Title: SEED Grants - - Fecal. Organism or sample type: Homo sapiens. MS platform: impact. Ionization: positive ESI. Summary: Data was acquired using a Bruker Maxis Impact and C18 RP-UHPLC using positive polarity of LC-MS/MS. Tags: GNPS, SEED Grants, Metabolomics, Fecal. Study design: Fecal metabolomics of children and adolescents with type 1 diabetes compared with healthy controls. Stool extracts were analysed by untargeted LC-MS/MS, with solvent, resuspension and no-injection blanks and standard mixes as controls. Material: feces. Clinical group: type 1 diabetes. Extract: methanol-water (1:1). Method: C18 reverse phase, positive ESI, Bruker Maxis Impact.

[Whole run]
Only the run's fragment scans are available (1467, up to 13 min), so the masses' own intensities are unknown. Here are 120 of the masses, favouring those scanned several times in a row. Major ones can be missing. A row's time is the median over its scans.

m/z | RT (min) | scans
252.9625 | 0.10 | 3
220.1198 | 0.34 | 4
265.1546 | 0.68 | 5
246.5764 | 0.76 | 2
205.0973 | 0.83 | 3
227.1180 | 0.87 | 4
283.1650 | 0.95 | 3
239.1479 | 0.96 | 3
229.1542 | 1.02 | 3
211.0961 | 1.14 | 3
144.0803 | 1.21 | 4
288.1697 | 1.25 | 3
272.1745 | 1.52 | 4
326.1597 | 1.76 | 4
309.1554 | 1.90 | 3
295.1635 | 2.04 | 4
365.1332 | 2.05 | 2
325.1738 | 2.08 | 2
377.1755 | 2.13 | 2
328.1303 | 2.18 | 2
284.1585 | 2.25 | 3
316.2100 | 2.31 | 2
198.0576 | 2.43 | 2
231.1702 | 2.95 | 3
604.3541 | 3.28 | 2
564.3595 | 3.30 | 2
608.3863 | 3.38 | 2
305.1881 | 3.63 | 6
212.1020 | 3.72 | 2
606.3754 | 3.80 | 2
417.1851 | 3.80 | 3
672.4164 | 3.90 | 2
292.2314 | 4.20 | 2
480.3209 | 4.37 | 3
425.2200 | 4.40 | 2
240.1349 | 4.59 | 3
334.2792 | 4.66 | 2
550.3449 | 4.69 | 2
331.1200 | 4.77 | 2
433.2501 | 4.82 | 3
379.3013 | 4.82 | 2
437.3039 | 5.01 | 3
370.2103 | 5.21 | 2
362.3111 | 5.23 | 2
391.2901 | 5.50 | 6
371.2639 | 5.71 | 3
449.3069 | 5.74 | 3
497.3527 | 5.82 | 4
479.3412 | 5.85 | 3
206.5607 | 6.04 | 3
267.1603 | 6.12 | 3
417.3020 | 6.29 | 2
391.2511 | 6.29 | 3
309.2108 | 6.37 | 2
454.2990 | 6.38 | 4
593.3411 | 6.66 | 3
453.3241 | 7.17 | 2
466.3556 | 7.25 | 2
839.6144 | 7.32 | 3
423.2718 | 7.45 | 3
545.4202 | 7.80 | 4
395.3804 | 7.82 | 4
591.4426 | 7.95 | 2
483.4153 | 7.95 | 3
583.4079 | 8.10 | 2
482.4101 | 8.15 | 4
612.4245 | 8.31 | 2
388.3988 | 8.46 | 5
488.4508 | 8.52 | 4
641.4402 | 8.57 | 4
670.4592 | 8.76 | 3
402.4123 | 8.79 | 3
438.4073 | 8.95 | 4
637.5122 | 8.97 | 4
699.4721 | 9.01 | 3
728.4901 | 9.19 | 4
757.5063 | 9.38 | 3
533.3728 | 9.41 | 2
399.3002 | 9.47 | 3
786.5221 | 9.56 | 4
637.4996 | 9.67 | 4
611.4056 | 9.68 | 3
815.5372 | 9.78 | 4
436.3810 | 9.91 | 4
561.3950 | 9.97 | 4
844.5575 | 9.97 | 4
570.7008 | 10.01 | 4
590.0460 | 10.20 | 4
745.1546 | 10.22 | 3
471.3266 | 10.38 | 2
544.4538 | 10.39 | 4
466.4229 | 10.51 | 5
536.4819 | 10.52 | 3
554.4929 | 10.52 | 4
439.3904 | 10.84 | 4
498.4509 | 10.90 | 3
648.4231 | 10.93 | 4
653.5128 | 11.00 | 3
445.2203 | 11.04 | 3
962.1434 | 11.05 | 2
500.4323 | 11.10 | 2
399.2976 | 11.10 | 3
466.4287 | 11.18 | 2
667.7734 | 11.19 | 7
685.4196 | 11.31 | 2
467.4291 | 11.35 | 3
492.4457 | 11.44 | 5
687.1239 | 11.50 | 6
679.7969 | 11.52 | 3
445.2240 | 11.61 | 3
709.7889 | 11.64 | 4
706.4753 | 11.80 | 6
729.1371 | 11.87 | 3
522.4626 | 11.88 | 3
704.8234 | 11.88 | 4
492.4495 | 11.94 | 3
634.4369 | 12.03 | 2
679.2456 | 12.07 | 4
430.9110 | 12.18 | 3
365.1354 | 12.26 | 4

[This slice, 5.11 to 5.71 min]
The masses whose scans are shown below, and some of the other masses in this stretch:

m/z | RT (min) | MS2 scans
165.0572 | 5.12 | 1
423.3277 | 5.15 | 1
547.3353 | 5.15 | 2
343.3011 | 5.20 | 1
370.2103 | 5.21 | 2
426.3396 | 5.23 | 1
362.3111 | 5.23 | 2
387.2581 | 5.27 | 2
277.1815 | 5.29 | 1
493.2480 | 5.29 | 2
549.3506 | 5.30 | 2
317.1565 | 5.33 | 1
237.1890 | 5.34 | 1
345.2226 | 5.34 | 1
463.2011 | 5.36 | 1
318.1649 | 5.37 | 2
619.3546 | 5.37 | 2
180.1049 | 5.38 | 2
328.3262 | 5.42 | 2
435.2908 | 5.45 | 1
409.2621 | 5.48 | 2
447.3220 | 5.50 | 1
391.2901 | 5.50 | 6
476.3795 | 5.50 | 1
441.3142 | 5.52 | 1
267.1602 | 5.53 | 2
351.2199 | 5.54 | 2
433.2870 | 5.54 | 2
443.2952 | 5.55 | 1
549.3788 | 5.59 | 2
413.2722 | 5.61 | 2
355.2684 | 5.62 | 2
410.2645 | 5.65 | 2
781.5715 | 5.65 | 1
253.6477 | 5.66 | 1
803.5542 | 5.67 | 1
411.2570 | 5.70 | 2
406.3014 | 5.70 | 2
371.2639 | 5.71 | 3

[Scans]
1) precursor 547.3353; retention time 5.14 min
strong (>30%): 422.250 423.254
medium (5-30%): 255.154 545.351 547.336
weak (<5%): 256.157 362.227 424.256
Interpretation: Likely formula C32H42N4O4 ([M+H]+, ion C32H43N4O4+). Confidence 0.80. Likely class: Tetrapyrroles and derivatives.
Annotated peaks:
  m/z 422.250 C30H32NO+

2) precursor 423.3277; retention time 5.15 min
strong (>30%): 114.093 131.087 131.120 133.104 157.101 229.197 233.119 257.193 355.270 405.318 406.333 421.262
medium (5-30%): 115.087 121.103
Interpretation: Best ion formula, uncertain: C22H47O7+. This spectrum alone may not be enough to confirm it. Much of the strong signal is not assigned to this ion.

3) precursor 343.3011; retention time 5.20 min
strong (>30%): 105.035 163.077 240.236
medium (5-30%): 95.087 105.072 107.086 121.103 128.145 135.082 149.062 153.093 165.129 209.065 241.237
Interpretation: Low-mass fragments fit 165.129 C11H17O+, 121.103 C9H13+, 107.086 C8H11+, 95.087 C7H11+.

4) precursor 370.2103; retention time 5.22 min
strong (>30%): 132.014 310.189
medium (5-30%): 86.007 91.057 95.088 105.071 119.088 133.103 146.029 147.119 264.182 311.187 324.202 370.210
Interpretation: Mass differences fit CH2O2 to 324.202, C2H4O2 to 310.189.

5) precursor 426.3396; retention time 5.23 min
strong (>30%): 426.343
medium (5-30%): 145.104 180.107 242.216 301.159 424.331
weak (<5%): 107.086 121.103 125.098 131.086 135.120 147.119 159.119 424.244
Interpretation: Low-mass fragments fit 107.086 C8H11+.

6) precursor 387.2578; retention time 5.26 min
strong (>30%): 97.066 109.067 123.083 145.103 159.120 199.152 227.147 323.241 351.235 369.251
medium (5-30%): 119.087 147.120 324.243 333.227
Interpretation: Best ion formula, uncertain: C24H35O4+. A better scan would help confirm this. Much of the strong signal is not assigned to this ion.

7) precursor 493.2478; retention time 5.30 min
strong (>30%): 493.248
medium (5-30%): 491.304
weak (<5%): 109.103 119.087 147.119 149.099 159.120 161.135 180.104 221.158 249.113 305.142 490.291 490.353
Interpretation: Low-mass fragments fit 109.103 C8H13+.

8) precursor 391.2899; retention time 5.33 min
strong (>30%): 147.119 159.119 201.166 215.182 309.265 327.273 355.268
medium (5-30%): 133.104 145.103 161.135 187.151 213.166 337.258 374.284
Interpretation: Mass differences fit 2 H2O to 355.268, 3 H2O to 337.258, CH2O2 + H2O to 327.273. Ranked ion formulas (unconfirmed): C21H43O4S+ 0.19.

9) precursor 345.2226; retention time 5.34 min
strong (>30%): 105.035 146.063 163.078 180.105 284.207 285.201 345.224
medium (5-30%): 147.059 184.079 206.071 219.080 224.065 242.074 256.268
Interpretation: Mass differences fit C2H4O2 to 285.201. Ranked ion formulas (unconfirmed): C17H33N2O3S+ 0.13.

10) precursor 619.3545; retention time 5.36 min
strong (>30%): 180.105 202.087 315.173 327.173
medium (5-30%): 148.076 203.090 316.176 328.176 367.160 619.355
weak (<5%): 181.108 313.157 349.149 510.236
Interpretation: [M+Na]+ of C33H48N4O6; best candidate, uncertain: Stercobilinogen, CCC1C(=O)NC(Cc2[nH]c(Cc3[nH]c(CC4NC(=O)C(C)C4CC)c(C)c3CCC(=O)O)c(CCC(=O)O)c2C)C1C. A better scan would help confirm this. Confidence 0.70.
Annotated peaks:
  m/z 202.087 C12H12NO2+
  m/z 148.076 C9H10NO+
Chance of each structure for C33H48N4O6 [M+Na]+:
  0.70 Stercobilinogen, CCC1C(=O)NC(Cc2[nH]c(Cc3[nH]c(CC4NC(=O)C(C)C4CC)c(C)c3CCC(=O)O)c(CCC(=O)O)c2C)C1C
  0.30 not listed

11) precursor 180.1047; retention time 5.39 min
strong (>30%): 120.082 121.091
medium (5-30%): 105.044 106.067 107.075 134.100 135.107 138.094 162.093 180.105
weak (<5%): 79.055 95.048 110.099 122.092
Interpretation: Mass differences fit C2H2O to 138.094, CH2O2 to 134.100, C2H4O2 to 120.082.

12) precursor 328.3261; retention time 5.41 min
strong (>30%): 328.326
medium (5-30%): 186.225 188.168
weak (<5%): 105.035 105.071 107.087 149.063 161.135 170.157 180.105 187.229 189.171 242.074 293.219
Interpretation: Low-mass fragments fit 107.087 C8H11+.

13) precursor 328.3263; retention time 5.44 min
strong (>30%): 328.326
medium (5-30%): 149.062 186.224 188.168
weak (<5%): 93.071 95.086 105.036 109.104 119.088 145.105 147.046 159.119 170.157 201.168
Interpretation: Low-mass fragments fit 95.086 C7H11+, 93.071 C7H9+.

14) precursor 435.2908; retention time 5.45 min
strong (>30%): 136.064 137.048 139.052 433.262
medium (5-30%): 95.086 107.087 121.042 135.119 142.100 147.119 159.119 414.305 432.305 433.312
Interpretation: Best ion formula, uncertain: C24H39N2O5+. This spectrum alone may not be enough to confirm it.

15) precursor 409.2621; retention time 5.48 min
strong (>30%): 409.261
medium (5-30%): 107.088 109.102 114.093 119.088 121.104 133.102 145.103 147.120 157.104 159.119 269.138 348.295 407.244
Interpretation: Low-mass fragments fit 133.102 C10H13+, 109.102 C8H13+.

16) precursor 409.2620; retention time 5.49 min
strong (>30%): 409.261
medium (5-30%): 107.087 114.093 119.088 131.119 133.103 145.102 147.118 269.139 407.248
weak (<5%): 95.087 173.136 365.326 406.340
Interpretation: Low-mass fragments fit 114.093 C6H12NO+, 107.087 C8H11+.

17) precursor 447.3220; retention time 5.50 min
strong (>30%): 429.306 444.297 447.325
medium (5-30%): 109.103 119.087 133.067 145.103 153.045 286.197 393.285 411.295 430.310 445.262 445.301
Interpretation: Low-mass fragments fit 109.103 C8H13+.

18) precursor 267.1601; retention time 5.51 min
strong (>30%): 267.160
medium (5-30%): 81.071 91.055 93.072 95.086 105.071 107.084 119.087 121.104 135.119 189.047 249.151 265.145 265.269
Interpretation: Likely formula C15H22O4 ([M+H]+, ion C15H23O4+).

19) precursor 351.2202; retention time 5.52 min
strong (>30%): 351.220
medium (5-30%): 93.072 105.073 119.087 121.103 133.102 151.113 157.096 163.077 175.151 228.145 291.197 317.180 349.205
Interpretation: Best ion formula, uncertain: C20H31O5+.

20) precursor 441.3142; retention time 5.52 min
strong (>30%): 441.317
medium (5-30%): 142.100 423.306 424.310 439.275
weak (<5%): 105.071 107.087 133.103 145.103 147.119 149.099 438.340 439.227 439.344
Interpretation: Mass differences fit H2O to 423.306. Low-mass fragments fit 107.087 C8H11+.

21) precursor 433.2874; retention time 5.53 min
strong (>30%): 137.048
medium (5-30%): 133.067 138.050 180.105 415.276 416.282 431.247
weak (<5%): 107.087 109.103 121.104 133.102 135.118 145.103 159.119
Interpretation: Mass differences fit H2O to 415.276. Ranked ion formulas (unconfirmed): C25H41N2O2S+ 0.21.

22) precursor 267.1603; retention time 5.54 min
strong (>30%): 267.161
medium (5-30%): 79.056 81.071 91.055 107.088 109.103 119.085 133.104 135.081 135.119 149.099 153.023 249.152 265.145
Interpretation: Composition C15H23O4+; not identified further.

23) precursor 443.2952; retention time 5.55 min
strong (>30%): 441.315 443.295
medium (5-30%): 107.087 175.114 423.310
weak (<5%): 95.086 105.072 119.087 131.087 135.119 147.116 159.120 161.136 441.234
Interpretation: Low-mass fragments fit 107.087 C8H11+.

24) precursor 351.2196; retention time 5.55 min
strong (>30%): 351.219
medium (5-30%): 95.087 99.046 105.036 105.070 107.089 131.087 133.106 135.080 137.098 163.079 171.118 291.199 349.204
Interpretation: Best ion formula, uncertain: C20H31O5+. A better scan would help confirm this.

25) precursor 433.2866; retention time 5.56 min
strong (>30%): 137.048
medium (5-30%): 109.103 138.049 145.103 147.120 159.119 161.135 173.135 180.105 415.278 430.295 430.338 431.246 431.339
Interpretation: Mass differences fit H2O to 415.278. Ranked ion formulas (unconfirmed): C25H41N2O2S+ 0.08.

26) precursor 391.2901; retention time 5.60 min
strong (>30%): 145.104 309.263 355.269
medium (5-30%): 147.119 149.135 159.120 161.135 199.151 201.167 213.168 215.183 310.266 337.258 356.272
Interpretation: Mass differences fit 2 H2O to 355.269, 3 H2O to 337.258. Ranked ion formulas (unconfirmed): C21H43O4S+ 0.17.

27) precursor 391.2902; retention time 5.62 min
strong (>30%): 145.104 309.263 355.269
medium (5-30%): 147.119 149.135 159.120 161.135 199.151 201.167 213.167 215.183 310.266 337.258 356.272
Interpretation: Mass differences fit 2 H2O to 355.269, 3 H2O to 337.258. Ranked ion formulas (unconfirmed): C21H43O4S+ 0.18.

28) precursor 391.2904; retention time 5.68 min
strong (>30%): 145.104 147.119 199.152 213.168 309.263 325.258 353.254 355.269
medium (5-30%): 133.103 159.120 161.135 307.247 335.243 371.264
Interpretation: Mass differences fit 2 H2O to 355.269. Ranked ion formulas (unconfirmed): C21H43O4S+ 0.08.

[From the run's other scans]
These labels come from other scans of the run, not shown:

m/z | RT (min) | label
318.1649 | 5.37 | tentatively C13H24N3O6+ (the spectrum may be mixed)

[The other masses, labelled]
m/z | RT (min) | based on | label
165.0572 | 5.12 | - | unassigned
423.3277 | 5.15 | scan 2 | tentatively C22H47O7+ (the spectrum may be mixed)
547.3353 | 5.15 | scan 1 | probably C32H42N4O4 [M+H]+
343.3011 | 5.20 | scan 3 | unassigned
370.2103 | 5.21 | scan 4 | unassigned
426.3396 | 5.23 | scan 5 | unassigned
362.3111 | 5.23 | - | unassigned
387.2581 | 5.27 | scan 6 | tentatively C24H35O4+ (the spectrum may be mixed)
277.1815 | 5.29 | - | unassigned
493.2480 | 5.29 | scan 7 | unassigned
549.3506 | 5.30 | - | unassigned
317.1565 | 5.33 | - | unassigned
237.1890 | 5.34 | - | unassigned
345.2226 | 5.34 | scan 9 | unassigned
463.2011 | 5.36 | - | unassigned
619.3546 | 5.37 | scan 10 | tentatively Stercobilinogen, C33H48N4O6 [M+Na]+
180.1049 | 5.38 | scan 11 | unassigned
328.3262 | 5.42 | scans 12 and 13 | unassigned
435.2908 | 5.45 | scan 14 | tentatively C24H39N2O5+
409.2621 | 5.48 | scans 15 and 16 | unassigned
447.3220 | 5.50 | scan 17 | unassigned
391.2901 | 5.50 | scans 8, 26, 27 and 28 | unassigned
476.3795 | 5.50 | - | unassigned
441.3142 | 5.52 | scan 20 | unassigned
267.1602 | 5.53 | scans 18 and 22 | probably C15H22O4 [M+H]+
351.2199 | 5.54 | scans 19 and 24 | tentatively C20H31O5+
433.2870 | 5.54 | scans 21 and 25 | unassigned
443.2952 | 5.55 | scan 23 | unassigned
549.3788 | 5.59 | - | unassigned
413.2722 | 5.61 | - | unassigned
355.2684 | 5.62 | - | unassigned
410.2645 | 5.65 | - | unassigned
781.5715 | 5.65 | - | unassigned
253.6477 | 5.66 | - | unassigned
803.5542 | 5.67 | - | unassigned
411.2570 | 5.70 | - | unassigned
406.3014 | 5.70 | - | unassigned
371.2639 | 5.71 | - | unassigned